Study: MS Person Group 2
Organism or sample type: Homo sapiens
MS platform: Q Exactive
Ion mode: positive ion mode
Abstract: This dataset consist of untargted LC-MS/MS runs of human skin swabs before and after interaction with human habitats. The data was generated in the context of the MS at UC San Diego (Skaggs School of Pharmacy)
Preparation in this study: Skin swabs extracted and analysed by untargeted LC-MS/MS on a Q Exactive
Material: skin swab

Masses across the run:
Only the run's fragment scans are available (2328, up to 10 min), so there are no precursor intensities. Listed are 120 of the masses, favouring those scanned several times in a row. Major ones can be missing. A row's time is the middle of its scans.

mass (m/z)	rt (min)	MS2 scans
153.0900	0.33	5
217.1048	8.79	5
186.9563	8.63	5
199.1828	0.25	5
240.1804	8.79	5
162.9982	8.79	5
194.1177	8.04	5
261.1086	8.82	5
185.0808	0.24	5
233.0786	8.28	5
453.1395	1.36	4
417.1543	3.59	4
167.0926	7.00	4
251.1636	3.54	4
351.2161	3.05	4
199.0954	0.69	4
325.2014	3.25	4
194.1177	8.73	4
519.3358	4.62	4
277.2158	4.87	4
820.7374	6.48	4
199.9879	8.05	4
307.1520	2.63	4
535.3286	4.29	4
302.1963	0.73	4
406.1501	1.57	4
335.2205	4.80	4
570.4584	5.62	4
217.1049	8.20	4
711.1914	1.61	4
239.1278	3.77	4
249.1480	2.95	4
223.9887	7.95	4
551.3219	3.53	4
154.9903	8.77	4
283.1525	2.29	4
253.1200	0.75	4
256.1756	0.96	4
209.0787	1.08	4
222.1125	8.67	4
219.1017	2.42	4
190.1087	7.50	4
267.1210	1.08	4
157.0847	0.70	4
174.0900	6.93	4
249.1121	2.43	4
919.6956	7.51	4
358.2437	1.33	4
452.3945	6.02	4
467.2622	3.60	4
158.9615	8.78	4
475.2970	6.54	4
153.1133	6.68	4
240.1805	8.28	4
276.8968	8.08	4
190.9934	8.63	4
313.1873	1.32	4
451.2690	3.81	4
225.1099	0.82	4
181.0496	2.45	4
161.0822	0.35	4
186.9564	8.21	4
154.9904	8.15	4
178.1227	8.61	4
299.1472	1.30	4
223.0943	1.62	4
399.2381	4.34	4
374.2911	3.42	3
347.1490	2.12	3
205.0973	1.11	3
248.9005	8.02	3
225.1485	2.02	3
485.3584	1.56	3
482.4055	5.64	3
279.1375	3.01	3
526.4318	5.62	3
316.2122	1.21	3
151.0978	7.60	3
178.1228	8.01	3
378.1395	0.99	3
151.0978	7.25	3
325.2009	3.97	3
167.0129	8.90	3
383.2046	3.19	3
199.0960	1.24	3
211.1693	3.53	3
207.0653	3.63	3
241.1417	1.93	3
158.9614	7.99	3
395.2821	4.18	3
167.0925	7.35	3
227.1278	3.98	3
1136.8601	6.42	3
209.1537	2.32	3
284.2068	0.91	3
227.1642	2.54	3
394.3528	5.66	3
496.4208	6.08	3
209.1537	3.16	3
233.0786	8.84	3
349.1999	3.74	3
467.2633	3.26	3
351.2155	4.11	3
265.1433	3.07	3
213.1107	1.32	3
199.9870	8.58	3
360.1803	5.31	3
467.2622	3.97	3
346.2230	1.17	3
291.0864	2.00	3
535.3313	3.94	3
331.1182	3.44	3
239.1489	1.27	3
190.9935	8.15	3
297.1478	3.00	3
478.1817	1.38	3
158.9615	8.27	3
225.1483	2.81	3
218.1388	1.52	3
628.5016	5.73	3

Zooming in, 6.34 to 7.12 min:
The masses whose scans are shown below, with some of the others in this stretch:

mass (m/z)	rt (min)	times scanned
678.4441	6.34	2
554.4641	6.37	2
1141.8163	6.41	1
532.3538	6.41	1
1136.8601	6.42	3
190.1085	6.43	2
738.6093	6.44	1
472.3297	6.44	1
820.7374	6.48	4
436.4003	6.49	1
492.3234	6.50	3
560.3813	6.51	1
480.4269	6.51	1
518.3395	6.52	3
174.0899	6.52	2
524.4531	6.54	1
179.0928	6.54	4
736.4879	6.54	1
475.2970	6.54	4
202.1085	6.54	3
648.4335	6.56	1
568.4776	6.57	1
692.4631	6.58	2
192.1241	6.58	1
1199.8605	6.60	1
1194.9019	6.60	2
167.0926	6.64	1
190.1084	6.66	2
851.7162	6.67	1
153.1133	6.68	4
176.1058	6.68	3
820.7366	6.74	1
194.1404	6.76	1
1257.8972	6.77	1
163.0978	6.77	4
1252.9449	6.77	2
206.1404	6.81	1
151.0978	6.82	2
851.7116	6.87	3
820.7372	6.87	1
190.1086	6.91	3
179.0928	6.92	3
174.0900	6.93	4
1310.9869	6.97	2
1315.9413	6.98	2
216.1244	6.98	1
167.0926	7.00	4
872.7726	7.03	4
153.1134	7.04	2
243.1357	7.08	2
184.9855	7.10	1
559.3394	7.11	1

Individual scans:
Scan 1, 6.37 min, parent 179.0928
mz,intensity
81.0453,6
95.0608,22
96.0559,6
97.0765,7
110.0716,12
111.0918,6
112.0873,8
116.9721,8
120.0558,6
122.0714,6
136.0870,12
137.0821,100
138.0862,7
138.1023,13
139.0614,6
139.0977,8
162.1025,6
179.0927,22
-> Likely formula C8H10N4O ([M+H]+, ion C8H11N4O+). Confidence 0.84.
Peak assignments: 179.0927 = C8H11N4O+ (precursor); 139.0614 = C5H7N4O+; 137.0821 = C6H9N4+; 136.0870 = C7H10N3+; 122.0714 = C6H8N3+; 120.0558 = C6H6N3+; 112.0873 = C5H10N3+; 111.0918 = C6H11N2+; 110.0716 = C5H8N3+; 97.0765 = C5H9N2+; 96.0559 = C4H6N3+; 95.0608 = C5H7N2+; 81.0453 = C4H5N2+

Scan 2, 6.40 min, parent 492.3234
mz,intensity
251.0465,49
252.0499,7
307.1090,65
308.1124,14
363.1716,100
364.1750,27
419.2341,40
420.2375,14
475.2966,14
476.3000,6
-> [M+NH4]+ of C28H43O4P; best candidate, uncertain: bis(2,4-ditert-butylphenyl) hydrogen phosphate, CC(C)(C)c1ccc(OP(=O)(O)Oc2ccc(C(C)(C)C)cc2C(C)(C)C)c(C(C)(C)C)c1. Confidence 0.64.
Peak assignments: 475.2966 = C28H44O4P+; 419.2341 = C24H36O4P+; 363.1716 = C20H28O4P+; 307.1090 = C16H20O4P+; 251.0465 = C12H12O4P+
Ranked candidates for C28H43O4P [M+NH4]+: bis(2,4-ditert-butylphenyl) hydrogen phosphate, CC(C)(C)c1ccc(OP(=O)(O)Oc2ccc(C(C)(C)C)cc2C(C)(C)C)c(C(C)(C)C)c1 0.64; bis(2,6-ditert-butylphenyl) hydrogen phosphate, CC(C)(C)c1cccc(C(C)(C)C)c1OP(=O)(O)Oc1c(C(C)(C)C)cccc1C(C)(C)C 0.04; bis(3,5-ditert-butylphenyl) hydrogen phosphate, CC(C)(C)c1cc(OP(=O)(O)Oc2cc(C(C)(C)C)cc(C(C)(C)C)c2)cc(C(C)(C)C)c1 0.03; other 0.29

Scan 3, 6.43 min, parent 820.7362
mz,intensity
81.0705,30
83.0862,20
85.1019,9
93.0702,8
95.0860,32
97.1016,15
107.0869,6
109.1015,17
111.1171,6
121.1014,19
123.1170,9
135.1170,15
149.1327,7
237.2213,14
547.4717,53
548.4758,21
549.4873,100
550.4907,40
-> Level 3: TG 48:2 | C51H94O6 | [M+NH4]+. Only the total of carbons and double bonds is known.
Peak assignments: 549.4873 = C35H65O4+; 547.4717 = C35H63O4+; 237.2213 = C16H29O+; 149.1327 = C11H17+; 135.1170 = C10H15+; 123.1170 = C9H15+; 121.1014 = C9H13+; 111.1171 = C8H15+; 109.1015 = C8H13+; 97.1016 = C7H13+; 95.0860 = C7H11+; 93.0702 = C7H9+; 85.1019 = C6H13+; 83.0862 = C6H11+; 81.0705 = C6H9+

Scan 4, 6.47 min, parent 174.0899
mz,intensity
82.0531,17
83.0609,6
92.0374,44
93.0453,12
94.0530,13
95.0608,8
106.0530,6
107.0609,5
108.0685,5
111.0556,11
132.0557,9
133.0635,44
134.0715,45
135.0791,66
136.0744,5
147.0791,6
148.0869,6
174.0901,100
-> Small ions: 134.0715 C7H8N3+, 132.0557 C7H6N3+, 107.0609 C6H7N2+, 95.0608 C5H7N2+.

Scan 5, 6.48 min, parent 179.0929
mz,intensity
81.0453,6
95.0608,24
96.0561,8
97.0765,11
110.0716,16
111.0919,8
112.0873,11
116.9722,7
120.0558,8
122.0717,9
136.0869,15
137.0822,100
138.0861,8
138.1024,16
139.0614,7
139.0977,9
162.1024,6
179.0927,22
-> Likely formula C8H10N4O ([M+H]+, ion C8H11N4O+). Confidence 0.84.
Peak assignments: 179.0927 = C8H11N4O+ (precursor); 139.0614 = C5H7N4O+; 137.0822 = C6H9N4+; 136.0869 = C7H10N3+; 122.0717 = C6H8N3+; 120.0558 = C6H6N3+; 112.0873 = C5H10N3+; 111.0919 = C6H11N2+; 110.0716 = C5H8N3+; 97.0765 = C5H9N2+; 96.0561 = C4H6N3+; 95.0608 = C5H7N2+; 81.0453 = C4H5N2+

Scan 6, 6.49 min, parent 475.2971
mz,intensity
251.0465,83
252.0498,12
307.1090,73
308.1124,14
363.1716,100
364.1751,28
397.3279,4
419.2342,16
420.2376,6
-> Elutes with scan 2, and the two masses fit one molecule, C28H43O4P, as [M+NH4]+ there and [M+H]+ here. That would make the ion C28H44O4P+.
Peak assignments: 419.2342 = C24H36O4P+; 363.1716 = C20H28O4P+; 307.1090 = C16H20O4P+; 251.0465 = C12H12O4P+

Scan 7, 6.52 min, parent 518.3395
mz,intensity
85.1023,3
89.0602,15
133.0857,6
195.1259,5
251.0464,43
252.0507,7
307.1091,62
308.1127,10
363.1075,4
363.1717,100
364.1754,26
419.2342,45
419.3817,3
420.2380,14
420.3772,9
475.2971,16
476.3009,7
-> Best ion formula, uncertain: C30H49NO4P+. Confidence 0.70.
Peak assignments: 475.2971 = C28H44O4P+; 419.2342 = C24H36O4P+; 363.1717 = C20H28O4P+; 307.1091 = C16H20O4P+; 251.0464 = C12H12O4P+

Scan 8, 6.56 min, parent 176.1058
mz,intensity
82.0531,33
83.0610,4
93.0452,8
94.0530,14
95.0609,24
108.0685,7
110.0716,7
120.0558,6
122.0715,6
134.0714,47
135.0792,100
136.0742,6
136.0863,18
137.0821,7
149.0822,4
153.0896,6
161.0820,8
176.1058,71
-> Small ions: 137.0821 C6H9N4+, 134.0714 C7H8N3+, 122.0715 C6H8N3+, 120.0558 C6H6N3+, 110.0716 C5H8N3+.

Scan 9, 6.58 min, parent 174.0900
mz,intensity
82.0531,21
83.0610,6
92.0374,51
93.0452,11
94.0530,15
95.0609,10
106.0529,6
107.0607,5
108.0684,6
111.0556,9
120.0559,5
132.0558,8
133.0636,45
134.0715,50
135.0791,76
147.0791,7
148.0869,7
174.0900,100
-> Small ions: 134.0715 C7H8N3+, 132.0558 C7H6N3+, 120.0559 C6H6N3+, 107.0607 C6H7N2+, 95.0609 C5H7N2+.

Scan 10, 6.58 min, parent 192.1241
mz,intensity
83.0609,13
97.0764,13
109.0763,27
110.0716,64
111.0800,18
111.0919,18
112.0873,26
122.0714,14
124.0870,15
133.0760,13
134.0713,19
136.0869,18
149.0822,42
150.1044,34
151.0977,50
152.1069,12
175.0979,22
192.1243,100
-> Ion formula C9H14N5+; adduct and structure open. Confidence 0.96.
Peak assignments: 192.1243 = C9H14N5+ (precursor); 175.0979 = C9H11N4+; 151.0977 = C7H11N4+; 149.0822 = C7H9N4+; 136.0869 = C7H10N3+; 134.0713 = C7H8N3+; 133.0760 = C8H9N2+; 124.0870 = C6H10N3+; 122.0714 = C6H8N3+; 112.0873 = C5H10N3+; 111.0919 = C6H11N2+; 110.0716 = C5H8N3+; 109.0763 = C6H9N2+; 97.0764 = C5H9N2+; 83.0609 = C4H7N2+

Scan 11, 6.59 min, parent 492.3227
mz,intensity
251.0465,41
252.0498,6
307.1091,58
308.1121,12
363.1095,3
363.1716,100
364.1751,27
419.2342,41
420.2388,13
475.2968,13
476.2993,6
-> [M+NH4]+ of C28H43O4P; best candidate, uncertain: bis(2,4-ditert-butylphenyl) hydrogen phosphate, CC(C)(C)c1ccc(OP(=O)(O)Oc2ccc(C(C)(C)C)cc2C(C)(C)C)c(C(C)(C)C)c1. Confidence 0.63. Class: Organic phosphoric acids and derivatives.
Peak assignments: 475.2968 = C28H44O4P+; 419.2342 = C24H36O4P+; 363.1716 = C20H28O4P+; 307.1091 = C16H20O4P+; 251.0465 = C12H12O4P+
Ranked candidates for C28H43O4P [M+NH4]+: bis(2,4-ditert-butylphenyl) hydrogen phosphate, CC(C)(C)c1ccc(OP(=O)(O)Oc2ccc(C(C)(C)C)cc2C(C)(C)C)c(C(C)(C)C)c1 0.63; bis(2,6-ditert-butylphenyl) hydrogen phosphate, CC(C)(C)c1cccc(C(C)(C)C)c1OP(=O)(O)Oc1c(C(C)(C)C)cccc1C(C)(C)C 0.04; bis(3,5-ditert-butylphenyl) hydrogen phosphate, CC(C)(C)c1cc(OP(=O)(O)Oc2cc(C(C)(C)C)cc(C(C)(C)C)c2)cc(C(C)(C)C)c1 0.03; other 0.30

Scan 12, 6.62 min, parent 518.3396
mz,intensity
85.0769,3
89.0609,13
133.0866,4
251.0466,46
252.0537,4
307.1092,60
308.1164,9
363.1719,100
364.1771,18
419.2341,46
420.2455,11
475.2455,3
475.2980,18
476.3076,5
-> Best ion formula, uncertain: C30H49NO4P+. Confidence 0.70.
Peak assignments: 475.2980 = C28H44O4P+; 419.2341 = C24H36O4P+; 363.1719 = C20H28O4P+; 307.1092 = C16H20O4P+; 251.0466 = C12H12O4P+
Ranked candidates for C30H45O4P [M+NH4]+: C=COP(=O)(Oc1ccc(C(C)(C)C)cc1C(C)(C)C)Oc1ccc(C(C)(C)C)cc1C(C)(C)C (in silico) 0.18; other 0.82

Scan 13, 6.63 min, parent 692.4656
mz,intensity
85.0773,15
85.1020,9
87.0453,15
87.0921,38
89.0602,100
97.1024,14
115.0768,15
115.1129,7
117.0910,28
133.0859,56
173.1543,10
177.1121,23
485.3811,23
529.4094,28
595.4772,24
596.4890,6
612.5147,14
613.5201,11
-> Small ions: 173.1543 C10H21O2+, 133.0859 C6H13O3+, 117.0910 C6H13O2+, 89.0602 C4H9O2+, 87.0921 C4H11N2+. Often a marker: 133.0859 (polyethylene glycol unit), 89.0602 (polyethylene glycol unit); isomers are possible.

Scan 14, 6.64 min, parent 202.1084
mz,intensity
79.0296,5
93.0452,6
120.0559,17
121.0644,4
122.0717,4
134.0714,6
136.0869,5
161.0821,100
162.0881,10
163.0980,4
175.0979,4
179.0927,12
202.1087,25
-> Ion formula C10H12N5+; adduct and structure open. Confidence 0.99.
Peak assignments: 202.1087 = C10H12N5+ (precursor); 175.0979 = C9H11N4+; 163.0980 = C8H11N4+; 161.0821 = C8H9N4+; 136.0869 = C7H10N3+; 134.0714 = C7H8N3+; 120.0559 = C6H6N3+; 93.0452 = C5H5N2+; 79.0296 = C4H3N2+

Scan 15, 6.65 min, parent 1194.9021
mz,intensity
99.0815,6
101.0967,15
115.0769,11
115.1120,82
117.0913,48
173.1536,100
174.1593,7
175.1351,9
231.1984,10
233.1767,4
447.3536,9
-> Small ions: 173.1536 C10H21O2+, 117.0913 C6H13O2+, 115.1120 C7H15O+, 101.0967 C6H13O+.

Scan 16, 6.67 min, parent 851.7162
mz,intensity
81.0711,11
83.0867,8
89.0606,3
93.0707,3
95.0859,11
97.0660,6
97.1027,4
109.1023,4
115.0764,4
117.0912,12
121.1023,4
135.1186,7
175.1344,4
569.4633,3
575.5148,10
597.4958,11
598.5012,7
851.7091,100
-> Small ions: 117.0912 C6H13O2+, 95.0859 C7H11+.

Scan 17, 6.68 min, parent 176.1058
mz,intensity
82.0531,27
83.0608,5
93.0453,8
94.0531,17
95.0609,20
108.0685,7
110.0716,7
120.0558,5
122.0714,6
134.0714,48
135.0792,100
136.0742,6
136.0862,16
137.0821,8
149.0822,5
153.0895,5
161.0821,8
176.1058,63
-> Small ions: 161.0821 C8H9N4+, 137.0821 C6H9N4+, 134.0714 C7H8N3+, 122.0714 C6H8N3+, 120.0558 C6H6N3+, 110.0716 C5H8N3+.

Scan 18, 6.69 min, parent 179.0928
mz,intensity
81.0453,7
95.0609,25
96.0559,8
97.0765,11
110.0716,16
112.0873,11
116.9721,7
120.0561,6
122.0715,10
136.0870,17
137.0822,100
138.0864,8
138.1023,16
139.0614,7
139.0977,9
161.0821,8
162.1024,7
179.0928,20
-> Likely formula C8H10N4O ([M+H]+, ion C8H11N4O+). Confidence 0.84.
Peak assignments: 179.0928 = C8H11N4O+ (precursor); 161.0821 = C8H9N4+; 139.0614 = C5H7N4O+; 137.0822 = C6H9N4+; 136.0870 = C7H10N3+; 122.0715 = C6H8N3+; 120.0561 = C6H6N3+; 112.0873 = C5H10N3+; 110.0716 = C5H8N3+; 97.0765 = C5H9N2+; 96.0559 = C4H6N3+; 95.0609 = C5H7N2+; 81.0453 = C4H5N2+

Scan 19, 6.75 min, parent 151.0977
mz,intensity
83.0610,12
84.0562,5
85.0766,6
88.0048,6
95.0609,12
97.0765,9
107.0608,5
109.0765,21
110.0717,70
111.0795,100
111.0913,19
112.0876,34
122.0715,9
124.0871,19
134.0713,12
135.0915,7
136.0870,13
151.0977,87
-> Ion formula C7H11N4+; adduct and structure open. Confidence 0.99.
Peak assignments: 151.0977 = C7H11N4+ (precursor); 134.0713 = C7H8N3+; 124.0871 = C6H10N3+; 122.0715 = C6H8N3+; 112.0876 = C5H10N3+; 111.0913 = C6H11N2+; 110.0717 = C5H8N3+; 109.0765 = C6H9N2+; 107.0608 = C6H7N2+; 97.0765 = C5H9N2+; 95.0609 = C5H7N2+; 85.0766 = C4H9N2+; 84.0562 = C3H6N3+; 83.0610 = C4H7N2+

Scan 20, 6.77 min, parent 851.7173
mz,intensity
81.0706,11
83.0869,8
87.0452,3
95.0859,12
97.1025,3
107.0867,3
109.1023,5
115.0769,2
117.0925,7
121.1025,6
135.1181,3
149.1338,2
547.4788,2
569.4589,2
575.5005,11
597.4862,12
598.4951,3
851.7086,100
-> Small ions: 95.0859 C7H11+, 81.0706 C6H9+.

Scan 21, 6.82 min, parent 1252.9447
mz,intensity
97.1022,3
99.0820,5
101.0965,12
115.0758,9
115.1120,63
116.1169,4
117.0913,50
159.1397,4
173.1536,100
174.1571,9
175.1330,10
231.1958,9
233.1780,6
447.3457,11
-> Small ions: 173.1536 C10H21O2+, 117.0913 C6H13O2+, 115.1120 C7H15O+, 115.0758 C6H11O2+, 101.0965 C6H13O+.

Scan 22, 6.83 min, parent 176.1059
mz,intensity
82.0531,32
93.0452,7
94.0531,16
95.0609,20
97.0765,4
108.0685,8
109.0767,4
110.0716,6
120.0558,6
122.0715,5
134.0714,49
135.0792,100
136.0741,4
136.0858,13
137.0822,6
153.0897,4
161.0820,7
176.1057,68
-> Small ions: 137.0822 C6H9N4+, 134.0714 C7H8N3+, 122.0715 C6H8N3+, 120.0558 C6H6N3+, 110.0716 C5H8N3+.

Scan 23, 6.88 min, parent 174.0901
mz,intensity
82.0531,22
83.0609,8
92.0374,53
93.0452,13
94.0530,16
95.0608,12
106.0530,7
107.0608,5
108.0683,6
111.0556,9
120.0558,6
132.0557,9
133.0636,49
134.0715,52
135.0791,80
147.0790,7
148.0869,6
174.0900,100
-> Small ions: 134.0715 C7H8N3+, 132.0557 C7H6N3+, 120.0558 C6H6N3+, 107.0608 C6H7N2+.

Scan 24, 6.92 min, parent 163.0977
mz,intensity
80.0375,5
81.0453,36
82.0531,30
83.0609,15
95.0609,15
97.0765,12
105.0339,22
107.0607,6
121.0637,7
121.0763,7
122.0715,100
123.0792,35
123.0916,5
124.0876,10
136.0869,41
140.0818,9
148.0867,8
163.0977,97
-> Ion formula C8H11N4+; adduct and structure open. Confidence 1.00.
Peak assignments: 163.0977 = C8H11N4+ (precursor); 136.0869 = C7H10N3+; 124.0876 = C6H10N3+; 122.0715 = C6H8N3+; 121.0763 = C7H9N2+; 107.0607 = C6H7N2+; 97.0765 = C5H9N2+; 95.0609 = C5H7N2+; 83.0609 = C4H7N2+; 81.0453 = C4H5N2+

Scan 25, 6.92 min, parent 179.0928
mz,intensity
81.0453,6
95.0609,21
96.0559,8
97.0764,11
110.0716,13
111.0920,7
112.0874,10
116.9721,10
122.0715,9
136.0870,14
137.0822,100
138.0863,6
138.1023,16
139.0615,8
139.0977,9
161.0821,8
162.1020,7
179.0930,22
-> Likely formula C8H10N4O ([M+H]+, ion C8H11N4O+). Confidence 0.83.
Peak assignments: 179.0930 = C8H11N4O+ (precursor); 161.0821 = C8H9N4+; 139.0615 = C5H7N4O+; 137.0822 = C6H9N4+; 136.0870 = C7H10N3+; 122.0715 = C6H8N3+; 112.0874 = C5H10N3+; 111.0920 = C6H11N2+; 110.0716 = C5H8N3+; 97.0764 = C5H9N2+; 96.0559 = C4H6N3+; 95.0609 = C5H7N2+; 81.0453 = C4H5N2+

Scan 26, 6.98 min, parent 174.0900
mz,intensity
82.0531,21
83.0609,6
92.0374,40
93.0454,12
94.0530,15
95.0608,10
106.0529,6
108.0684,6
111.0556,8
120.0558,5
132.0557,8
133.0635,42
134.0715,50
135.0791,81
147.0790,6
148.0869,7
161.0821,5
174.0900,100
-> Small ions: 161.0821 C8H9N4+, 134.0715 C7H8N3+, 132.0557 C7H6N3+, 120.0558 C6H6N3+, 95.0608 C5H7N2+.

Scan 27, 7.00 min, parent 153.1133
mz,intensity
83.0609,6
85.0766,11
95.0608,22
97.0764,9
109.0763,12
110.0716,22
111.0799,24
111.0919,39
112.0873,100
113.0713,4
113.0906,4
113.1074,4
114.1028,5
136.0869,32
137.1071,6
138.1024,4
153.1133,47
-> Ion formula C7H13N4+; adduct and structure open. Confidence 1.00.
Peak assignments: 153.1133 = C7H13N4+ (precursor); 136.0869 = C7H10N3+; 114.1028 = C5H12N3+; 113.1074 = C6H13N2+; 112.0873 = C5H10N3+; 111.0919 = C6H11N2+; 110.0716 = C5H8N3+; 109.0763 = C6H9N2+; 97.0764 = C5H9N2+; 95.0608 = C5H7N2+; 85.0766 = C4H9N2+; 83.0609 = C4H7N2+

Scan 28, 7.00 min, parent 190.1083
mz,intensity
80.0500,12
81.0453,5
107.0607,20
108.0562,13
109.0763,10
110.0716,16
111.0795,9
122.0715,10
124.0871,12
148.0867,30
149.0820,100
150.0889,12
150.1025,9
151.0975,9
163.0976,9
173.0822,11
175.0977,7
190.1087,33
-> Ion formula C9H12N5+; adduct and structure open. Confidence 0.97.
Peak assignments: 190.1087 = C9H12N5+ (precursor); 173.0822 = C9H9N4+; 163.0976 = C8H11N4+; 151.0975 = C7H11N4+; 150.1025 = C8H12N3+; 149.0820 = C7H9N4+; 148.0867 = C8H10N3+; 124.0871 = C6H10N3+; 122.0715 = C6H8N3+; 110.0716 = C5H8N3+; 109.0763 = C6H9N2+; 108.0562 = C5H6N3+; 107.0607 = C6H7N2+; 81.0453 = C4H5N2+; 80.0500 = C5H6N+

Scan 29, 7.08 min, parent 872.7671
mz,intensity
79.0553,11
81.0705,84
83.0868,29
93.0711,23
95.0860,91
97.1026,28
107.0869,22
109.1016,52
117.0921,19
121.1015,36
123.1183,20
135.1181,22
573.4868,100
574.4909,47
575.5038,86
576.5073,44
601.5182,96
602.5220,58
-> [M+NH4]+ of TG 52:4, C55H98O6 (rule-based lipid annotation).
Peak assignments: 601.5182 = C39H69O4+; 575.5038 = C37H67O4+; 573.4868 = C37H65O4+; 121.1015 = C9H13+; 117.0921 = C6H13O2+; 109.1016 = C8H13+; 95.0860 = C7H11+; 81.0705 = C6H9+

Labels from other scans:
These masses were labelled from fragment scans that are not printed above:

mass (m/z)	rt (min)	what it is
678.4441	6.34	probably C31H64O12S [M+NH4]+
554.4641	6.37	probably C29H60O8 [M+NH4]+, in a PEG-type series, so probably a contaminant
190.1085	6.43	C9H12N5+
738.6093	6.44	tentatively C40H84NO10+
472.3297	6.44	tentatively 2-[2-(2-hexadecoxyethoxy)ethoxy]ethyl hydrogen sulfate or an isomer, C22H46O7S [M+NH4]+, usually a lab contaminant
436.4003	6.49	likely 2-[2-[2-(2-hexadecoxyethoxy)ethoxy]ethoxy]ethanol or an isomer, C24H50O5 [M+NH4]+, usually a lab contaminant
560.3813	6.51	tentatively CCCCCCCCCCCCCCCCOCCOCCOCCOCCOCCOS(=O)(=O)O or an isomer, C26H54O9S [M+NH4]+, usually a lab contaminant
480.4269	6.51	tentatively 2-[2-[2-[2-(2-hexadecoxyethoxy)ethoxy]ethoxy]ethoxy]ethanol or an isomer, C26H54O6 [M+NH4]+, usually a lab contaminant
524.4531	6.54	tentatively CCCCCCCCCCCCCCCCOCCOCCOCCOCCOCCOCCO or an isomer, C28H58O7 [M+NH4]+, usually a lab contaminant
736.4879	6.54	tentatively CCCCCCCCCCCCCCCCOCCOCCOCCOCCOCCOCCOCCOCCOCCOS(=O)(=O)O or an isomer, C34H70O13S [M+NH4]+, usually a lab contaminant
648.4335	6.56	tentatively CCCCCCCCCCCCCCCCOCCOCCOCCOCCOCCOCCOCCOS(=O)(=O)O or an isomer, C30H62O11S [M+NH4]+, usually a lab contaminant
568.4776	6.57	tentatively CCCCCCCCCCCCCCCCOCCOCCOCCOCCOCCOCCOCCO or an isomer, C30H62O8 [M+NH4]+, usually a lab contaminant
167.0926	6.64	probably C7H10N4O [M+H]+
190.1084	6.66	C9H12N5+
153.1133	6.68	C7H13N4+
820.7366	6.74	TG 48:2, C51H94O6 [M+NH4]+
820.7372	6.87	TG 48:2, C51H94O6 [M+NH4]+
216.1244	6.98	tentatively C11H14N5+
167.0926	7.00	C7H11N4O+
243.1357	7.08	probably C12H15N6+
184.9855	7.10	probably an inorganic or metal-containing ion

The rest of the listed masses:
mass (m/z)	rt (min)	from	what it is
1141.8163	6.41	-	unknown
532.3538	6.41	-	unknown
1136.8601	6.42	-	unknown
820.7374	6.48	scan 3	TG 48:2, C51H94O6 [M+NH4]+
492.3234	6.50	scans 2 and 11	tentatively bis(2,4-ditert-butylphenyl) hydrogen phosphate, C28H43O4P [M+NH4]+, usually a lab contaminant
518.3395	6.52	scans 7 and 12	tentatively C30H49NO4P+
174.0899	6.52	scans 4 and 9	unknown
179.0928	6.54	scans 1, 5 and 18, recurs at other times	probably C8H10N4O [M+H]+ (perhaps background, or a peak's tail)
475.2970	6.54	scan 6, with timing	probably [M+H]+ of the molecule that gives 492.3234 (C28H43O4P), usually a lab contaminant
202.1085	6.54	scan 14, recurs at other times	C10H12N5+ (perhaps background, or a peak's tail)
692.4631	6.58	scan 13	unknown
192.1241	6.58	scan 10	C9H14N5+
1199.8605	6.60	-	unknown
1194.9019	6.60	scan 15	unknown
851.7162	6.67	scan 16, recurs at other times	unknown (perhaps background, or a peak's tail)
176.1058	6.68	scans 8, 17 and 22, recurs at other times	unknown (perhaps background, or a peak's tail)
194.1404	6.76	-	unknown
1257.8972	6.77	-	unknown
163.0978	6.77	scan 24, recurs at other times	C8H11N4+ (perhaps background, or a peak's tail)
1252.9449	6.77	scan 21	unknown
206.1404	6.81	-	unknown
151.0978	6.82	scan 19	C7H11N4+
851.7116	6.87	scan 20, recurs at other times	unknown (perhaps background, or a peak's tail)
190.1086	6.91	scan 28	C9H12N5+
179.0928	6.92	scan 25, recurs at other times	probably C8H10N4O [M+H]+ (perhaps background, or a peak's tail)
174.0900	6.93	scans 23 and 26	unknown
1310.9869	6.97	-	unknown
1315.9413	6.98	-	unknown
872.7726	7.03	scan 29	TG 52:4, C55H98O6 [M+NH4]+
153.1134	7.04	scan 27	C7H13N4+
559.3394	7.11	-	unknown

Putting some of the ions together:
- At 6.50 min, 2 masses probably come from one molecule, tentatively bis(2,4-ditert-butylphenyl) hydrogen phosphate (C28H43O4P), usually a lab contaminant: 492.3234 [M+NH4]+ and 475.2970 [M+H]+.